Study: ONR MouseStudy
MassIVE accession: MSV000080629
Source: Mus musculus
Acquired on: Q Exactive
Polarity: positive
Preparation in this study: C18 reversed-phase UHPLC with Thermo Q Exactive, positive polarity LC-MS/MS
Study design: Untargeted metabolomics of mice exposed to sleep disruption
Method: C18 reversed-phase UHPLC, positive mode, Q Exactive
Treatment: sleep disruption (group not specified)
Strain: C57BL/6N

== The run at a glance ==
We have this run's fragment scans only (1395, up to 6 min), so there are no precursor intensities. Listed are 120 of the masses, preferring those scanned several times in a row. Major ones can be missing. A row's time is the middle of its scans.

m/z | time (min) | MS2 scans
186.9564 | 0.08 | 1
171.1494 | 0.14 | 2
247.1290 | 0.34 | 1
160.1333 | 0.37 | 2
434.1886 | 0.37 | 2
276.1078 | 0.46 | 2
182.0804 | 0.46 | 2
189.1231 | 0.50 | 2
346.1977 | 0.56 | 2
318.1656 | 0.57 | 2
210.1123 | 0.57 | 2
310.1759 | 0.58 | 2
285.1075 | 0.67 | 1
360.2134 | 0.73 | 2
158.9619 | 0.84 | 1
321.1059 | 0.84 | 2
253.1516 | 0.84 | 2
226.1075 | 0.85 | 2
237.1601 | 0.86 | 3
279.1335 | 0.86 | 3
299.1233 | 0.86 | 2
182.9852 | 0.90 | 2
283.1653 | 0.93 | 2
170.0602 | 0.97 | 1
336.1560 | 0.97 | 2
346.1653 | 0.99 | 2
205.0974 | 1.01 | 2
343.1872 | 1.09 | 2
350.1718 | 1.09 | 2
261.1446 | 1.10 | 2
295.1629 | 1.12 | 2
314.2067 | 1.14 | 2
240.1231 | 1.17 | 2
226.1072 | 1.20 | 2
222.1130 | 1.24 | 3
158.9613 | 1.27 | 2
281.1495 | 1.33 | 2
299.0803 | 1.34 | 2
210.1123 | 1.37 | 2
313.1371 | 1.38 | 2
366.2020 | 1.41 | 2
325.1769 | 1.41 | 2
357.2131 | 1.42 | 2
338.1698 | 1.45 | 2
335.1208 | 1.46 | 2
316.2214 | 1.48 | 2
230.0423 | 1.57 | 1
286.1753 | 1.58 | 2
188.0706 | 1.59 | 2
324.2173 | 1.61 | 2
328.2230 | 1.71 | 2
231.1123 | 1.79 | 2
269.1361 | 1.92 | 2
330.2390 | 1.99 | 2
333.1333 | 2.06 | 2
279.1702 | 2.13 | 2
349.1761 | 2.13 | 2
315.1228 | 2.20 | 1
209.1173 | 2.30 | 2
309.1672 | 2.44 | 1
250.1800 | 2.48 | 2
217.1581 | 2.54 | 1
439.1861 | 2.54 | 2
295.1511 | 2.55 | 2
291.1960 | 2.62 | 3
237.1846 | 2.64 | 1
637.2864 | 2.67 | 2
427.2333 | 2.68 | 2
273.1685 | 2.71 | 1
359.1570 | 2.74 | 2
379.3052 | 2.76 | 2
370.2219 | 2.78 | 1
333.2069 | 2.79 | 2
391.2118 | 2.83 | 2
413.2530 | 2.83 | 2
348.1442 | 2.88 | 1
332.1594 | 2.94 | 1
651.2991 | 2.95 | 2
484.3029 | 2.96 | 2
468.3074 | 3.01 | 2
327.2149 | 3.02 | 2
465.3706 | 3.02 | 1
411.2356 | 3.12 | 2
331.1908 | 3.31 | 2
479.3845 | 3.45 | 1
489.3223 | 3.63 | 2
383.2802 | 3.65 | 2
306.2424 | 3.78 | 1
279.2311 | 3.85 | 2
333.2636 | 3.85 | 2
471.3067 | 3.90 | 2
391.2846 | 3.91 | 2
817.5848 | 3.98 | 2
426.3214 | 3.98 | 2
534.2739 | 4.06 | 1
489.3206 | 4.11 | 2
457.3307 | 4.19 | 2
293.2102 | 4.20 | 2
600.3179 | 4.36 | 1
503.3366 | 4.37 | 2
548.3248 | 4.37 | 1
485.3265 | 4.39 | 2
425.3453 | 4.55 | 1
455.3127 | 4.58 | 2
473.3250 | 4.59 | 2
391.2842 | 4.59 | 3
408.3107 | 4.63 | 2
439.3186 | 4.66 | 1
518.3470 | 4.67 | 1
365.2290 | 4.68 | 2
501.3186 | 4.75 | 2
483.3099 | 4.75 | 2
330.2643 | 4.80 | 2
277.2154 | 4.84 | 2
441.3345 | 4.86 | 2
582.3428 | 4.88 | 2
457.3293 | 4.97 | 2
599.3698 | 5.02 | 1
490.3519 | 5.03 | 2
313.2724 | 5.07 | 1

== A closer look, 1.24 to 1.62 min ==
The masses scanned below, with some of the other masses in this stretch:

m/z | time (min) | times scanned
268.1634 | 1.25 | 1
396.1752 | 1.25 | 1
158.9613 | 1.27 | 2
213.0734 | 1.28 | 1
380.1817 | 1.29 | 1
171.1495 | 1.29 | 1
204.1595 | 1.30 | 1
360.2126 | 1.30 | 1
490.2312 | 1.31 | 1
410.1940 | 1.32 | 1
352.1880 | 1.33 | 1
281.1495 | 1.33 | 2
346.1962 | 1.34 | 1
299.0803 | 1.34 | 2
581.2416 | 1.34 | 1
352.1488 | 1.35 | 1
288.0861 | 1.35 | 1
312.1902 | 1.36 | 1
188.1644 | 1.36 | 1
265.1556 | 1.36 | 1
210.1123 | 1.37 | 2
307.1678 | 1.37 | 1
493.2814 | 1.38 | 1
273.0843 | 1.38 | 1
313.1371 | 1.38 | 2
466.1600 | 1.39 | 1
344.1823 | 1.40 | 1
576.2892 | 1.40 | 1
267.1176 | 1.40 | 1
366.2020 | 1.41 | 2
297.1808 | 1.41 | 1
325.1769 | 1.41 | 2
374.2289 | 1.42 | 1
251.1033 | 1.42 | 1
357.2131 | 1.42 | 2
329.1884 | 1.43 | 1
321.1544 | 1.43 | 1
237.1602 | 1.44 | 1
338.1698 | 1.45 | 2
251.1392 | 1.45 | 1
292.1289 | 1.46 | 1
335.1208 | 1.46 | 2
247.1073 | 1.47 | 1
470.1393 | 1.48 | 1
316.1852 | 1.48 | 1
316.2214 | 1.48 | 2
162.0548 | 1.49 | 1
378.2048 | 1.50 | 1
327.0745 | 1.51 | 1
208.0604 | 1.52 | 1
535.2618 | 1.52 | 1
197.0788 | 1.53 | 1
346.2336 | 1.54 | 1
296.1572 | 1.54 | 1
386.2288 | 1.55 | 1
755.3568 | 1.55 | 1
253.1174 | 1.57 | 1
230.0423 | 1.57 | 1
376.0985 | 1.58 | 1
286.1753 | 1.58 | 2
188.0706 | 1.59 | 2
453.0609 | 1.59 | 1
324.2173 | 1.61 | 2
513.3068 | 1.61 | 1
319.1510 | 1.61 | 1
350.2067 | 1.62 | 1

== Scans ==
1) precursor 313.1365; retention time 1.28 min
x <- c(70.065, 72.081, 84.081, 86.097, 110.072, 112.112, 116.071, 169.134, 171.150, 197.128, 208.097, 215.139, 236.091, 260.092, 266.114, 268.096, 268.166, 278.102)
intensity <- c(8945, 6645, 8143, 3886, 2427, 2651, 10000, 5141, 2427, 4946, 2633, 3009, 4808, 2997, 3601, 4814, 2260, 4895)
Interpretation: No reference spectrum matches. No confident formula. Small ions: 116.071 C5H10NO2+, 112.112 C7H14N+, 86.097 C5H12N+, 84.081 C5H10N+, 72.081 C4H10N+, 70.065 C4H8N+.

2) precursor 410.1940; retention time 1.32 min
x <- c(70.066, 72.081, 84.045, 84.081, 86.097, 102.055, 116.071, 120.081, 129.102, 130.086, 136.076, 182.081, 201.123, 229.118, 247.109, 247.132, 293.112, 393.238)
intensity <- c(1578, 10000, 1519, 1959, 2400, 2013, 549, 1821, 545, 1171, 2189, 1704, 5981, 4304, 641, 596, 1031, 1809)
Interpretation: Ion C19H28N3O7+, likely [M+H]+ of C19H27N3O7; structure open. Confidence 0.97. Class: Polypeptides.
Ranked candidates for C19H27N3O7 [M+H]+:
  Val-Glu-Tyr, CC(C)C(N)C(=O)NC(CCC(=O)O)C(=O)NC(Cc1ccc(O)cc1)C(=O)O, p=0.48
  Glu-Val-Tyr, CC(C)C(NC(=O)C(N)CCC(=O)O)C(=O)NC(Cc1ccc(O)cc1)C(=O)O, p=0.08
  not listed, p=0.44
Annotated peaks:
  70.066 C4H8N+
  72.081 C4H10N+
  84.045 C4H6NO+
  84.081 C5H10N+
  86.097 C5H12N+
  102.055 C4H8NO2+
  116.071 C5H10NO2+
  120.081 C8H10N+
  129.102 C6H13N2O+
  130.086 C6H12NO2+
  136.076 C8H10NO+
  182.081 C9H12NO3+
  201.123 C9H17N2O3+
  229.118 C10H17N2O4+
  247.109 C13H15N2O3+
  247.132 C15H19O3+
  293.112 C14H17N2O5+

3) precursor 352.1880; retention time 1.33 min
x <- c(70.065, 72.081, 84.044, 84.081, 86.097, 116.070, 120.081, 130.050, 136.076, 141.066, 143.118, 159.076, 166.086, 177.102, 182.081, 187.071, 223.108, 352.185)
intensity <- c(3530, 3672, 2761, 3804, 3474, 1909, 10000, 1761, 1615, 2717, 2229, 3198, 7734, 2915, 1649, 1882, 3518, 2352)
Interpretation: Ion C17H26N3O5+, likely [M+H]+ of C17H25N3O5; structure open. Confidence 0.76.
Annotated peaks:
  70.065 C4H8N+
  72.081 C4H10N+
  84.044 C4H6NO+
  84.081 C5H10N+
  86.097 C5H12N+
  116.070 C5H10NO2+
  120.081 C8H10N+
  130.050 C5H8NO3+
  136.076 C8H10NO+
  141.066 C6H9N2O2+
  143.118 C7H15N2O+
  159.076 C6H11N2O3+
  166.086 C9H12NO2+
  177.102 C10H13N2O+
  182.081 C9H12NO3+
  187.071 C7H11N2O4+
  223.108 C11H15N2O3+
  352.185 C17H26N3O5+ (precursor)

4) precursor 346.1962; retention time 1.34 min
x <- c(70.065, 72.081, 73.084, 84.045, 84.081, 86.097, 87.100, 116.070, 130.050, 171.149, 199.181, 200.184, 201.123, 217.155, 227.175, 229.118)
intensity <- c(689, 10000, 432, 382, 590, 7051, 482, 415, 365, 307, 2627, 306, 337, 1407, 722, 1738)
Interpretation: Ion C15H28N3O6+, likely [M+H]+ of C15H27N3O6; structure open. Confidence 0.99.
Annotated peaks:
  70.065 C4H8N+
  72.081 C4H10N+
  84.081 C5H10N+
  86.097 C5H12N+
  116.070 C5H10NO2+
  199.181 C11H23N2O+
  217.155 C10H21N2O3+
  227.175 C12H23N2O2+
  229.118 C10H17N2O4+

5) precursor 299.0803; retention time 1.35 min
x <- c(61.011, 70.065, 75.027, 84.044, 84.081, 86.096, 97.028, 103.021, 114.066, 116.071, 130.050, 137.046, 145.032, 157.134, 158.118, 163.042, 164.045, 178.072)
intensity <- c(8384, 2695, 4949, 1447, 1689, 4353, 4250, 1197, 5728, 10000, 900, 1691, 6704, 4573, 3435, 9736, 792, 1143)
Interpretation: Tentatively 5'-Methylthioinosine, CSCC1OC(n2cnc3c(=O)[nH]cnc32)C(O)C1O (C11H14N4O4S, [M+H]+). Confidence 0.66. Class: 5'-deoxyribonucleosides.
Ranked candidates for C11H14N4O4S [M+H]+:
  5'-Methylthioinosine, CSCC1OC(n2cnc3c(=O)[nH]cnc32)C(O)C1O, p=0.66
  CSC1OC(Cn2cnc3c(=O)[nH]cnc32)C(O)C1O, p=0.06
  not listed, p=0.28
Annotated peaks:
  61.011 C2H5S+
  70.065 C4H8N+
  75.027 C3H7S+
  84.044 C4H6NO+
  84.081 C5H10N+
  86.096 C5H12N+
  97.028 C5H5O2+
  103.021 C4H7OS+
  114.066 C4H8N3O+
  116.071 C5H10NO2+
  130.050 C5H8NO3+
  137.046 C5H5N4O+
  145.032 C6H9O2S+
  163.042 C6H11O3S+

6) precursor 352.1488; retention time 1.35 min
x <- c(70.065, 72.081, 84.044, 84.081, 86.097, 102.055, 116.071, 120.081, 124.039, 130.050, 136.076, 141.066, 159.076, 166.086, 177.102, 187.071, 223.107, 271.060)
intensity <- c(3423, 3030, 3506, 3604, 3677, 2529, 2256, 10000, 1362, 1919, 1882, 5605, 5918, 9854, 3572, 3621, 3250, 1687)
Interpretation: Level 3: related to the [M+H]+ ion of Glu-Val-Phe, CC(C)C(NC(=O)C(N)CCC(=O)O)C(=O)NC(Cc1ccccc1)C(=O)O, with -C3H6 (-42.0470 Da). That gives C16H21N3O6 ([M+H]+). The link is tentative.
Annotated peaks:
  70.065 C4H8N+
  72.081 C4H10N+
  84.044 C4H6NO+
  84.081 C5H10N+
  86.097 C5H12N+
  102.055 C4H8NO2+
  116.071 C5H10NO2+
  120.081 C8H10N+
  124.039 C6H6NO2+
  130.050 C5H8NO3+
  136.076 C8H10NO+
  141.066 C6H9N2O2+
  159.076 C6H11N2O3+
  166.086 C9H12NO2+
  187.071 C7H11N2O4+
  223.107 C11H15N2O3+

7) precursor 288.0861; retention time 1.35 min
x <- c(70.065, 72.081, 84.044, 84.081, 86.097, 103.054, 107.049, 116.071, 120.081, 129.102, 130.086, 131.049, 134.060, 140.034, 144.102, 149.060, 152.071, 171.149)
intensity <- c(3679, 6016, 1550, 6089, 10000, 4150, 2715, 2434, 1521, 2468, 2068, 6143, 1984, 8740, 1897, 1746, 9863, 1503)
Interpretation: Ion C15H14NO5+, likely [M+H]+ of C15H13NO5; structure open. Confidence 0.75.
Ranked candidates for C15H13NO5 [M+H]+:
  O=C(OC(Cc1ccccc1)C(=O)O)c1cccnc1O (in silico), p=0.17
  not listed, p=0.83
Annotated peaks:
  70.065 C4H8N+
  84.044 C4H6NO+
  103.054 C8H7+
  107.049 C7H7O+
  120.081 C8H10N+
  131.049 C9H7O+
  134.060 C8H8NO+
  140.034 C6H6NO3+
  149.060 C9H9O2+
  152.071 C8H10NO2+

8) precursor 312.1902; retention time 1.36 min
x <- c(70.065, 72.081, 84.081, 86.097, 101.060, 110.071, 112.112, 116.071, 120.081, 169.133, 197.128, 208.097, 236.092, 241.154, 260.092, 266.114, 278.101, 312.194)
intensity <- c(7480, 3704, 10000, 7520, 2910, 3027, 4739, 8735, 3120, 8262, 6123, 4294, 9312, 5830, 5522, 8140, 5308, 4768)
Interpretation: Ion C15H26N3O4+, likely [M+H]+ of C15H25N3O4; structure open. A better scan would help confirm this. Confidence 0.77.
Ranked candidates for C15H25N3O4 [M+H]+:
  Val-pro-pro, CC(C)C(N)C(=O)N1CCCC1C(=O)N1CCCC1C(=O)O, p=0.11
  Pro-Val-Pro, CC(C)C(NC(=O)C1CCCN1)C(=O)N1CCCC1C(=O)O, p=0.06
  not listed, p=0.83
Annotated peaks:
  70.065 C4H8N+
  72.081 C4H10N+
  84.081 C5H10N+
  86.097 C5H12N+
  101.060 C5H9O2+
  110.071 C5H8N3+
  112.112 C7H14N+
  116.071 C5H10NO2+
  120.081 C8H10N+
  169.133 C9H17N2O+
  197.128 C10H17N2O2+
  208.097 C11H14NO3+
  241.154 C12H21N2O3+ loss of C3H5NO
  312.194 C15H26N3O4+ (precursor)

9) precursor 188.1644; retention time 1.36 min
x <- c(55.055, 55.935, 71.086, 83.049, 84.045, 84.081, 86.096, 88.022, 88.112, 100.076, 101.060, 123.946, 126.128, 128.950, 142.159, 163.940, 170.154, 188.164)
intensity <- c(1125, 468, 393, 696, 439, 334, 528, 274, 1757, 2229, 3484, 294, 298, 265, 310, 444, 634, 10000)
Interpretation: Ion C10H22NO2+, likely [M+H]+ of C10H21NO2; structure open. Confidence 0.92.
Annotated peaks:
  55.055 C4H7+
  71.086 C5H11+
  83.049 C5H7O+
  84.045 C4H6NO+
  84.081 C5H10N+
  86.096 C5H12N+
  88.112 C5H14N+
  100.076 C5H10NO+ loss of C5H12O
  101.060 C5H9O2+ loss of C5H13N
  126.128 C8H16N+ loss of C2H6O2
  142.159 C9H20N+ loss of CH2O2
  170.154 C10H20NO+ loss of H2O
  188.164 C10H22NO2+ (precursor)

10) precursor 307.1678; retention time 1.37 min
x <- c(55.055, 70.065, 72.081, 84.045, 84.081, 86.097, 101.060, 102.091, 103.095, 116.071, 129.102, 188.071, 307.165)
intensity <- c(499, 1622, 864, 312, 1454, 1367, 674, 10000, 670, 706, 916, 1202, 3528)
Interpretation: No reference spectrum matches. Formula candidates: C13H27N2O4S+ 0.09. Small ions: 116.071 C5H10NO2+, 86.097 C5H12N+, 84.081 C5H10N+, 72.081 C4H10N+, 70.065 C4H8N+.

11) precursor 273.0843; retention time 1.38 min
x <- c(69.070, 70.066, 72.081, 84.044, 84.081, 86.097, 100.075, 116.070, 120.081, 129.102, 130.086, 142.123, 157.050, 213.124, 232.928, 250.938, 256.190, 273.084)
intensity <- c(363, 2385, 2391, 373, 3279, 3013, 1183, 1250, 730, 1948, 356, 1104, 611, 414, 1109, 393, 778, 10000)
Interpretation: Composition C12H14N2NaO4+; not identified further. This ion alone may not settle the call. Confidence 0.91.
Annotated peaks:
  69.070 C5H9+
  70.066 C4H8N+
  72.081 C4H10N+
  84.044 C4H6NO+
  84.081 C5H10N+
  100.075 C5H10NO+
  116.070 C5H10NO2+
  120.081 C8H10N+
  130.086 C6H12NO2+
  157.050 C7H9O4+
  273.084 C12H14N2NaO4+ (precursor)

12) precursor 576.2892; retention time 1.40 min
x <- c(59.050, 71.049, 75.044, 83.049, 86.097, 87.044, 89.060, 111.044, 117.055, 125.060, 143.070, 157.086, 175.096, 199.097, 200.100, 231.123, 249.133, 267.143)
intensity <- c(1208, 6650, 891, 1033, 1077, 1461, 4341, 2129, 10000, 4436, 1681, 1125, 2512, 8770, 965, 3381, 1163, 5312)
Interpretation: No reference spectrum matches. No confident formula. Small ions: 117.055 C5H9O3+, 89.060 C4H9O2+, 87.044 C4H7O2+, 86.097 C5H12N+, 75.044 C3H7O2+, 59.050 C3H7O+.

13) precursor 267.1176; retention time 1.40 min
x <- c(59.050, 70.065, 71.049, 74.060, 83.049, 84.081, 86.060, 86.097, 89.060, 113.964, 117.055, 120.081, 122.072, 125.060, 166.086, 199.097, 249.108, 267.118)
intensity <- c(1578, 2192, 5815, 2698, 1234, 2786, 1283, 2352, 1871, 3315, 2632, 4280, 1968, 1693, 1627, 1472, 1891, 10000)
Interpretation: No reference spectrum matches. No confident formula. Neutral losses: H2O to 249.108. Small ions: 120.081 C8H10N+, 117.055 C5H9O3+, 89.060 C4H9O2+, 86.097 C5H12N+, 86.060 C4H8NO+, 84.081 C5H10N+, 74.060 C3H8NO+, 70.065 C4H8N+, 59.050 C3H7O+.

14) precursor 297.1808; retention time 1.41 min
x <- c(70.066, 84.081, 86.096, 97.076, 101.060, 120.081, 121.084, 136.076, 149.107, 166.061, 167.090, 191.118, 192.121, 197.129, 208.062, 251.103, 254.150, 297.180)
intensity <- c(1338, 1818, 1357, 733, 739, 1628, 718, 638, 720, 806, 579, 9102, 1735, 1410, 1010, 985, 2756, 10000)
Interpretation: Composition C15H25N2O4+; not identified further. A better scan would help confirm this. Confidence 0.94.
Annotated peaks:
  70.066 C4H8N+
  84.081 C5H10N+
  86.096 C5H12N+
  97.076 C5H9N2+
  101.060 C5H9O2+
  120.081 C8H10N+
  136.076 C8H10NO+
  149.107 C9H13N2+
  191.118 C11H15N2O+
  197.129 C10H17N2O2+
  254.150 C14H22O4+•
  297.180 C15H25N2O4+ (precursor)

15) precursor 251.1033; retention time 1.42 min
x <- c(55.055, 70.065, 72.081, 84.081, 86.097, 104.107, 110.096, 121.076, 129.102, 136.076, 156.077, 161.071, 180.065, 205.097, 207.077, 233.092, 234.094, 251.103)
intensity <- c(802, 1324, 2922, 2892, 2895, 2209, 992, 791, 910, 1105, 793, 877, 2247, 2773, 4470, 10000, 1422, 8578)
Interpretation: Composition C12H15N2O4+; not identified further. Confidence 0.99.
Annotated peaks:
  55.055 C4H7+
  70.065 C4H8N+
  72.081 C4H10N+
  84.081 C5H10N+
  110.096 C7H12N+
  121.076 C7H9N2+
  136.076 C8H10NO+
  161.071 C9H9N2O+ loss of C3H6O3
  180.065 C9H10NO3+ loss of C3H5NO
  205.097 C11H13N2O2+ loss of CH2O2
  207.077 C10H11N2O3+ loss of C2H4O
  233.092 C12H13N2O3+ loss of H2O
  251.103 C12H15N2O4+ (precursor)

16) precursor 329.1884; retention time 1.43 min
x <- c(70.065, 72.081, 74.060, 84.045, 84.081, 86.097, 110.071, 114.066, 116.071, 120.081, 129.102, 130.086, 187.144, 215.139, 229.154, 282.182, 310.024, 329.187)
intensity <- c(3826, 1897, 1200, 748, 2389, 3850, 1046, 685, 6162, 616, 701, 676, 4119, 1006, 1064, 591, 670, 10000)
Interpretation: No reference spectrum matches. Formula candidates: C16H29N2O3S+ 0.28. Small ions: 120.081 C8H10N+, 116.071 C5H10NO2+, 86.097 C5H12N+, 84.081 C5H10N+, 84.045 C4H6NO+, 74.060 C3H8NO+, 72.081 C4H10N+, 70.065 C4H8N+.

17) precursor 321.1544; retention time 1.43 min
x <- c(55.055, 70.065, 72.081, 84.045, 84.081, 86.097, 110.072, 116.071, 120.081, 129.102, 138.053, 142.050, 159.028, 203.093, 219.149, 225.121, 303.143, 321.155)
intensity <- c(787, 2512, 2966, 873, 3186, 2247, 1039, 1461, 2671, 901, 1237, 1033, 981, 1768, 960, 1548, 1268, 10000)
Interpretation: Ion C15H21N4O4+, likely [M+H]+ of C15H20N4O4; structure open. A better scan would help confirm this. Confidence 0.83.
Ranked candidates for C15H20N4O4 [M+H]+:
  N=C(N)NCCCC(NC(=O)C=Cc1ccc(O)cc1)C(=O)O (in silico), p=0.11
  not listed, p=0.89
Annotated peaks:
  55.055 C4H7+
  70.065 C4H8N+
  72.081 C4H10N+
  84.045 C4H6NO+
  84.081 C5H10N+
  86.097 C5H12N+
  110.072 C5H8N3+
  116.071 C5H10NO2+
  120.081 C8H10N+
  129.102 C6H13N2O+
  138.053 C5H6N4O+•
  142.050 C6H8NO3+
  159.028 C4H5N3O4+•
  203.093 C10H11N4O+
  219.149 C13H19N2O+
  321.155 C15H21N4O4+ (precursor)

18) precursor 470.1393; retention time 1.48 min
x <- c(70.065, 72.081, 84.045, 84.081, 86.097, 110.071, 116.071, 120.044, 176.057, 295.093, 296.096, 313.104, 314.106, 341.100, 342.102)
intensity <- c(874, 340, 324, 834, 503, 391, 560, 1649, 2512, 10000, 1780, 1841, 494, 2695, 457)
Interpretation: Ion C20H20N7O7+, likely [M+H]+ of C20H19N7O7; structure open. Confidence 0.99. Class: Carboxylic acids and derivatives.
Ranked candidates for C20H19N7O7 [M+H]+:
  N=c1nc(O)c2nc(CN(C=O)c3ccc(C(=O)NC(CCC(=O)O)C(=O)O)cc3)cnc2[nH]1, p=0.45
  not listed, p=0.55
Annotated peaks:
  70.065 C4H8N+
  84.081 C5H10N+
  86.097 C5H12N+
  116.071 C5H10NO2+
  120.044 C7H6NO+
  176.057 C7H6N5O+
  341.100 C15H13N6O4+

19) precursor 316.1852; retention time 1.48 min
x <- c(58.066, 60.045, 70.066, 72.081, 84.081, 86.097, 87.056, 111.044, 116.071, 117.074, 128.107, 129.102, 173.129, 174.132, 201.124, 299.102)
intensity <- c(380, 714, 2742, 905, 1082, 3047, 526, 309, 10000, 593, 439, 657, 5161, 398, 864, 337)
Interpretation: Ion C14H26N3O5+, likely [M+H]+ of C14H25N3O5; structure open. Confidence 0.97. Class: Carboxylic acids and derivatives.
Ranked candidates for C14H25N3O5 [M+H]+:
  Ser-Ile-Pro, CCC(C)C(NC(=O)C(N)CO)C(=O)N1CCCC1C(=O)O, p=0.17
  Ser-Leu-Pro, CC(C)CC(NC(=O)C(N)CO)C(=O)N1CCCC1C(=O)O, p=0.05
  Ile-Ser-Pro, CCC(C)C(N)C(=O)NC(CO)C(=O)N1CCCC1C(=O)O, p=0.05
  not listed, p=0.73
Annotated peaks:
  60.045 C2H6NO+
  70.066 C4H8N+
  72.081 C4H10N+
  84.081 C5H10N+
  86.097 C5H12N+
  87.056 C3H7N2O+
  116.071 C5H10NO2+
  128.107 C7H14NO+
  129.102 C6H13N2O+
  173.129 C8H17N2O2+
  201.124 C9H17N2O3+

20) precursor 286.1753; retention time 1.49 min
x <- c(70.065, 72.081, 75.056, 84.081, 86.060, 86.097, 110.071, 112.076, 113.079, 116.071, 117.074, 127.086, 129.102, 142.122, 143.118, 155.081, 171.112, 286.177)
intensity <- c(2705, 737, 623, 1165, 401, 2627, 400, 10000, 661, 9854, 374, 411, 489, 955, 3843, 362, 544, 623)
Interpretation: Ion C13H24N3O4+, likely [M+H]+ of C13H23N3O4; structure open. Confidence 0.98. Class: Carboxylic acids and derivatives.
Ranked candidates for C13H23N3O4 [M+H]+:
  Gly-Ile-Pro, CCC(C)C(NC(=O)CN)C(=O)N1CCCC1C(=O)O, p=0.08
  Gly-Leu-Pro, CC(C)CC(NC(=O)CN)C(=O)N1CCCC1C(=O)O, p=0.05
  not listed, p=0.87
Annotated peaks:
  70.065 C4H8N+
  72.081 C4H10N+
  75.056 C2H7N2O+
  84.081 C5H10N+
  86.060 C4H8NO+
  86.097 C5H12N+
  110.071 C5H8N3+
  112.076 C6H10NO+
  116.071 C5H10NO2+
  127.086 C6H11N2O+
  129.102 C6H13N2O+
  142.122 C8H16NO+
  143.118 C7H15N2O+
  171.112 C8H15N2O2+
  286.177 C13H24N3O4+ (precursor)

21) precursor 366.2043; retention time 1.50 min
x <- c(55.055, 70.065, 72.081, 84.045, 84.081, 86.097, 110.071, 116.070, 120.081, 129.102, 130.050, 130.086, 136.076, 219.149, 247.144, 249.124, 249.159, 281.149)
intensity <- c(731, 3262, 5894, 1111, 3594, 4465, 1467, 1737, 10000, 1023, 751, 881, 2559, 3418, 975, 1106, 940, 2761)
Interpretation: [M+H]+ of C18H27N3O5; a weak lead is Val-Phe-Thr, CC(C)C(N)C(=O)NC(Cc1ccccc1)C(=O)NC(C(=O)O)C(C)O or something close to it. Confidence 0.68. Class: Polypeptides.
Annotated peaks:
  55.055 C4H7+
  70.065 C4H8N+
  72.081 C4H10N+
  84.045 C4H6NO+
  84.081 C5H10N+
  86.097 C5H12N+
  110.071 C5H8N3+
  116.070 C5H10NO2+
  120.081 C8H10N+
  129.102 C6H13N2O+
  130.050 C5H8NO3+
  130.086 C6H12NO2+
  136.076 C8H10NO+
  219.149 C13H19N2O+
  247.144 C14H19N2O2+
  249.124 C13H17N2O3+
  249.159 C14H21N2O2+
  281.149 C14H21N2O4+ loss of C4H7NO

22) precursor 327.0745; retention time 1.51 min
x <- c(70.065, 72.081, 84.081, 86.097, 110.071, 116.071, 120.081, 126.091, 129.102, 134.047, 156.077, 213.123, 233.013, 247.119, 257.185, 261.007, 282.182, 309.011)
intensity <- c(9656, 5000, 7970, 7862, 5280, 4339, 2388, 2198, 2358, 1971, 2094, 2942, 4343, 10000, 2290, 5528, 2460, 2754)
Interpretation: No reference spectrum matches. No confident formula. Neutral losses: SO3 to 247.119. Small ions: 120.081 C8H10N+, 116.071 C5H10NO2+, 86.097 C5H12N+, 84.081 C5H10N+, 72.081 C4H10N+, 70.065 C4H8N+.

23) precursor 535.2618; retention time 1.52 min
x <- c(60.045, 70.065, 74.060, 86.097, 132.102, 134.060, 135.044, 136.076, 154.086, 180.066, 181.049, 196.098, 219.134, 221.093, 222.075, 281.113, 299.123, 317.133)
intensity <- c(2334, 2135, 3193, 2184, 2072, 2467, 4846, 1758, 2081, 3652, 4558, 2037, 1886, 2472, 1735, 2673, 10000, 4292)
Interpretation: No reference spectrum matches. Formula candidates: C27H39N2O9+ 0.11. Small ions: 86.097 C5H12N+, 74.060 C3H8NO+, 70.065 C4H8N+, 60.045 C2H6NO+.

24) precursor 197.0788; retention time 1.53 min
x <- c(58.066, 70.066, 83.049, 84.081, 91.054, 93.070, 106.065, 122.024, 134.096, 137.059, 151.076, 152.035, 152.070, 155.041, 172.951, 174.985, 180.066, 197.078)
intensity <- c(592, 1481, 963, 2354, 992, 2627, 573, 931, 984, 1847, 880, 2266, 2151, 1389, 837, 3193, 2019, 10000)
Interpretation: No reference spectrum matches. No confident formula. Small ions: 106.065 C7H8N+, 93.070 C7H9+, 58.066 C3H8N+.

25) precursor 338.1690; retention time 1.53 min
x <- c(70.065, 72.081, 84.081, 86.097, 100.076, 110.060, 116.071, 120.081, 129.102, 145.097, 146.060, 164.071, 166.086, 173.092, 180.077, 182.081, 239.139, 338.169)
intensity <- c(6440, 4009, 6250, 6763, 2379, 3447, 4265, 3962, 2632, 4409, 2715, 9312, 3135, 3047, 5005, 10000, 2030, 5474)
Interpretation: Elutes with scan 19, and the two masses fit one molecule, C14H25N3O5, as [M+H]+ there and [M+Na]+ here. Without that clue: Ion C16H24N3O5+, likely [M+H]+ of C16H23N3O5; structure open. Confidence 0.92.
Annotated peaks:
  70.065 C4H8N+
  72.081 C4H10N+
  84.081 C5H10N+
  86.097 C5H12N+
  100.076 C5H10NO+
  110.060 C6H8NO+
  116.071 C5H10NO2+
  120.081 C8H10N+
  129.102 C6H13N2O+
  145.097 C6H13N2O2+
  146.060 C9H8NO+
  164.071 C9H10NO2+
  166.086 C9H12NO2+
  173.092 C7H13N2O3+
  180.077 C8H10N3O2+
  182.081 C9H12NO3+
  239.139 C12H19N2O3+ loss of C4H5NO2
  338.169 C16H24N3O5+ (precursor)

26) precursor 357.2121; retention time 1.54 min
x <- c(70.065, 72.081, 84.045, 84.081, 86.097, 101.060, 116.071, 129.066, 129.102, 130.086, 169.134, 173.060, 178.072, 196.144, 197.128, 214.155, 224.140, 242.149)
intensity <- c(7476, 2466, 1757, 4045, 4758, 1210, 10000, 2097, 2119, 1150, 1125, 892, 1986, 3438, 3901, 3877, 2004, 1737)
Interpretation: Ion C16H29N4O5+, likely [M+H]+ of C16H28N4O5; structure open. Confidence 0.97. Class: Carboxylic acids and derivatives.
Ranked candidates for C16H28N4O5 [M+H]+:
  Gln-Ile-Pro, CCC(C)C(NC(=O)C(N)CCC(N)=O)C(=O)N1CCCC1C(=O)O, p=0.14
  Gln-Leu-Pro, CC(C)CC(NC(=O)C(N)CCC(N)=O)C(=O)N1CCCC1C(=O)O, p=0.08
  not listed, p=0.78
Annotated peaks:
  70.065 C4H8N+
  72.081 C4H10N+
  84.045 C4H6NO+
  84.081 C5H10N+
  86.097 C5H12N+
  101.060 C5H9O2+
  116.071 C5H10NO2+
  129.066 C5H9N2O2+
  129.102 C6H13N2O+
  130.086 C6H12NO2+
  169.134 C9H17N2O+
  173.060 C11H9O2+
  196.144 C10H18N3O+
  197.128 C10H17N2O2+
  214.155 C10H20N3O2+
  224.140 C11H18N3O2+
  242.149 C11H20N3O3+

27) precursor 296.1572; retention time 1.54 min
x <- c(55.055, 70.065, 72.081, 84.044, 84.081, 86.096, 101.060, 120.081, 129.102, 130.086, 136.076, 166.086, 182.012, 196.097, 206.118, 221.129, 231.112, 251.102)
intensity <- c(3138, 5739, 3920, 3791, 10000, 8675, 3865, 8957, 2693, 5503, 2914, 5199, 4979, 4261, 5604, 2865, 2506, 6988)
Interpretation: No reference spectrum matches. No confident formula. Small ions: 86.096 C5H12N+, 84.081 C5H10N+, 84.044 C4H6NO+, 72.081 C4H10N+, 70.065 C4H8N+, 55.055 C4H7+.

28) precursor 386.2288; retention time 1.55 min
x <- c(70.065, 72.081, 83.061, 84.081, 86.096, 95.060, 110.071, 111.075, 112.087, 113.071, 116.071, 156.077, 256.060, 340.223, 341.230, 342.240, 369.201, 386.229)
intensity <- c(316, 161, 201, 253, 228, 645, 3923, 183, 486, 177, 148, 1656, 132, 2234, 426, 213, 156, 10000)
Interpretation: Level 3: related to the [M+H]+ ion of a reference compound, CCCCCC(C)NC(Cc1cnc[nH]1)C(=O)O, with +C5H8O4 (+132.0423 Da). Likely C18H31N3O6, observed as [M+H]+. The link is tentative.
Annotated peaks:
  83.061 C4H7N2+
  95.060 C5H7N2+
  110.071 C5H8N3+
  112.087 C5H10N3+
  156.077 C6H10N3O2+
  340.223 C17H30N3O4+ loss of CH2O2
  342.240 C17H32N3O4+ loss of CO2
  386.229 C18H32N3O6+ (precursor)

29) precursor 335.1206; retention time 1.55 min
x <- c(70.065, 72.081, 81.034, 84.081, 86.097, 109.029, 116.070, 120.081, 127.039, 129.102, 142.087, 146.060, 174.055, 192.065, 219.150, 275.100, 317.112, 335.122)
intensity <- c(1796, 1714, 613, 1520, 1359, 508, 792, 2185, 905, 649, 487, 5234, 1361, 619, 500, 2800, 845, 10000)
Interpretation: Best ion formula, uncertain: C14H20N2NaO6+. This ion alone may not settle the call. Confidence 0.57.
Annotated peaks:
  70.065 C4H8N+
  72.081 C4H10N+
  81.034 C5H5O+
  84.081 C5H10N+
  86.097 C5H12N+
  109.029 C6H5O2+
  116.070 C5H10NO2+
  120.081 C8H10N+
  127.039 C6H7O3+
  129.102 C6H13N2O+
  142.087 C7H12NO2+
  146.060 C9H8NO+
  174.055 C10H8NO2+
  192.065 C10H10NO3+
  275.100 C12H16N2NaO4+ loss of C2H4O2
  317.112 C14H18N2NaO5+ loss of H2O
  335.122 C14H20N2NaO6+ (precursor)

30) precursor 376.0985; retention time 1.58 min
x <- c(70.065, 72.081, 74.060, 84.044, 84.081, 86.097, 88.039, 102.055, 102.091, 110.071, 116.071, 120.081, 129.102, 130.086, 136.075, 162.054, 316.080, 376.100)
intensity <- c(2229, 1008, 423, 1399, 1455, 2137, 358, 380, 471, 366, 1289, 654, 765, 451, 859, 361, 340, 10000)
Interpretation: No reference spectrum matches. Formula candidates: C13H18N3O10+ 0.39. Small ions: 120.081 C8H10N+, 116.071 C5H10NO2+, 102.055 C4H8NO2+, 88.039 C3H6NO2+, 86.097 C5H12N+, 84.081 C5H10N+, 84.044 C4H6NO+, 74.060 C3H8NO+, 72.081 C4H10N+, 70.065 C4H8N+.

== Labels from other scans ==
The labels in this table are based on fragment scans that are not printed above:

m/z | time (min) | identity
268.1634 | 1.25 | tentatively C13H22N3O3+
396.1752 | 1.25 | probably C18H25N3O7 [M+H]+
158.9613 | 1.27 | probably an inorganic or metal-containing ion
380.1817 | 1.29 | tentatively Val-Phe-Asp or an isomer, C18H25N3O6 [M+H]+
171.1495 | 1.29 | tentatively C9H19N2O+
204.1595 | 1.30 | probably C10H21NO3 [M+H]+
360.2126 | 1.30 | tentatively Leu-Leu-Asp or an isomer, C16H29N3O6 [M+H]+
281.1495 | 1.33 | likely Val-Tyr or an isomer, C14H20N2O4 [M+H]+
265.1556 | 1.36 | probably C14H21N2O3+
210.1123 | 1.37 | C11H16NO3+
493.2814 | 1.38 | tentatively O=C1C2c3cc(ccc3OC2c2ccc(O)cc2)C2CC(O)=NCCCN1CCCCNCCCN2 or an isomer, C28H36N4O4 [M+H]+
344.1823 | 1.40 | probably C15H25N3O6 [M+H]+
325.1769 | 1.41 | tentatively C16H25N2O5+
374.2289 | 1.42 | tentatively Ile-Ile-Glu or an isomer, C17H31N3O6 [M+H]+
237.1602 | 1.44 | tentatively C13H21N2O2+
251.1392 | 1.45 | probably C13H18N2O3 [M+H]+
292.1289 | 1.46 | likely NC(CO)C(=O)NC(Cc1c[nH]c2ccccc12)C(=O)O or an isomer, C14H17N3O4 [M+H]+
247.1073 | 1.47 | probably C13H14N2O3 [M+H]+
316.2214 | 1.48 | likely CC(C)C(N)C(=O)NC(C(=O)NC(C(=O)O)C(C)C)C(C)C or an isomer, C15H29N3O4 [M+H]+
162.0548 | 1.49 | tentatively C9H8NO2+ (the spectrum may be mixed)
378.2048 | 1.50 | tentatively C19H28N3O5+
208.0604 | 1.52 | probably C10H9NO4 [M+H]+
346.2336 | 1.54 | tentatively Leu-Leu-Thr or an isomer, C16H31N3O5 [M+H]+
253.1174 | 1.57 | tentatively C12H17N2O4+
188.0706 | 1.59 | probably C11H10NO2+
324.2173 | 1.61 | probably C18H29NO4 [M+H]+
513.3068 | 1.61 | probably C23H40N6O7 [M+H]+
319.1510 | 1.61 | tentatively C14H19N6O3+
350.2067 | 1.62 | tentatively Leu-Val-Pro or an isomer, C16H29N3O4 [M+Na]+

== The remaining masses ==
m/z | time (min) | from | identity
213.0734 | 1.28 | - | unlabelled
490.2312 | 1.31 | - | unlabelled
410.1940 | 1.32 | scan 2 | probably C19H27N3O7 [M+H]+
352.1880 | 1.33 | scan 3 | probably C17H25N3O5 [M+H]+
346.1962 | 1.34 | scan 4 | probably C15H27N3O6 [M+H]+
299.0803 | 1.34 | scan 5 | tentatively 5'-Methylthioinosine, C11H14N4O4S [M+H]+
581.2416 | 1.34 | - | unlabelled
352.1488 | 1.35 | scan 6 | probably C16H21N3O6 [M+H]+
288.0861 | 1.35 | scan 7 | probably C15H13NO5 [M+H]+
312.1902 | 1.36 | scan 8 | probably C15H25N3O4 [M+H]+
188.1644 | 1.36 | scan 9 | probably C10H21NO2 [M+H]+
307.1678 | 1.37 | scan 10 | unlabelled
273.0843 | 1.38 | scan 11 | probably C12H14N2NaO4+
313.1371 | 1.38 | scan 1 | unlabelled
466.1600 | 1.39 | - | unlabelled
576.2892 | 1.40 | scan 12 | unlabelled
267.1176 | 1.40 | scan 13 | unlabelled
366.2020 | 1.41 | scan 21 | tentatively Val-Phe-Thr or an isomer, C18H27N3O5 [M+H]+
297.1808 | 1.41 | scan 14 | probably C15H25N2O4+
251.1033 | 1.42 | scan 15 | C12H15N2O4+
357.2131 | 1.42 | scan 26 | probably C16H28N4O5 [M+H]+
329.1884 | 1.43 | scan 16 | unlabelled
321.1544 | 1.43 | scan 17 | probably C15H20N4O4 [M+H]+
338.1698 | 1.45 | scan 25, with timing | probably C16H23N3O5 [M+H]+, though it may just be [M+Na]+ of the molecule that gives 316.1852 (C14H25N3O5)
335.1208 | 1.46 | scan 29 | tentatively C14H20N2NaO6+
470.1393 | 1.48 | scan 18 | probably C20H19N7O7 [M+H]+
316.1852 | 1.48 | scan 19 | probably C14H25N3O5 [M+H]+
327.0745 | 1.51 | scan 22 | unlabelled
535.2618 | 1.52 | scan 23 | unlabelled
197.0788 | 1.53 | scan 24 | unlabelled
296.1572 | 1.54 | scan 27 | unlabelled
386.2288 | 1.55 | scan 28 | probably C18H31N3O6 [M+H]+
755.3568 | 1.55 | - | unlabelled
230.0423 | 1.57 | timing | probably [M+Na]+ of the molecule that gives 208.0604 (C10H9NO4)
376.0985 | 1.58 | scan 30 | unlabelled
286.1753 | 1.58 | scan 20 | probably C13H23N3O4 [M+H]+
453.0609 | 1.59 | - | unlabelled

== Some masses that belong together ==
- At 1.52 min, 2 masses probably come from one molecule, C10H9NO4: 208.0604 [M+H]+ and 230.0423 [M+Na]+.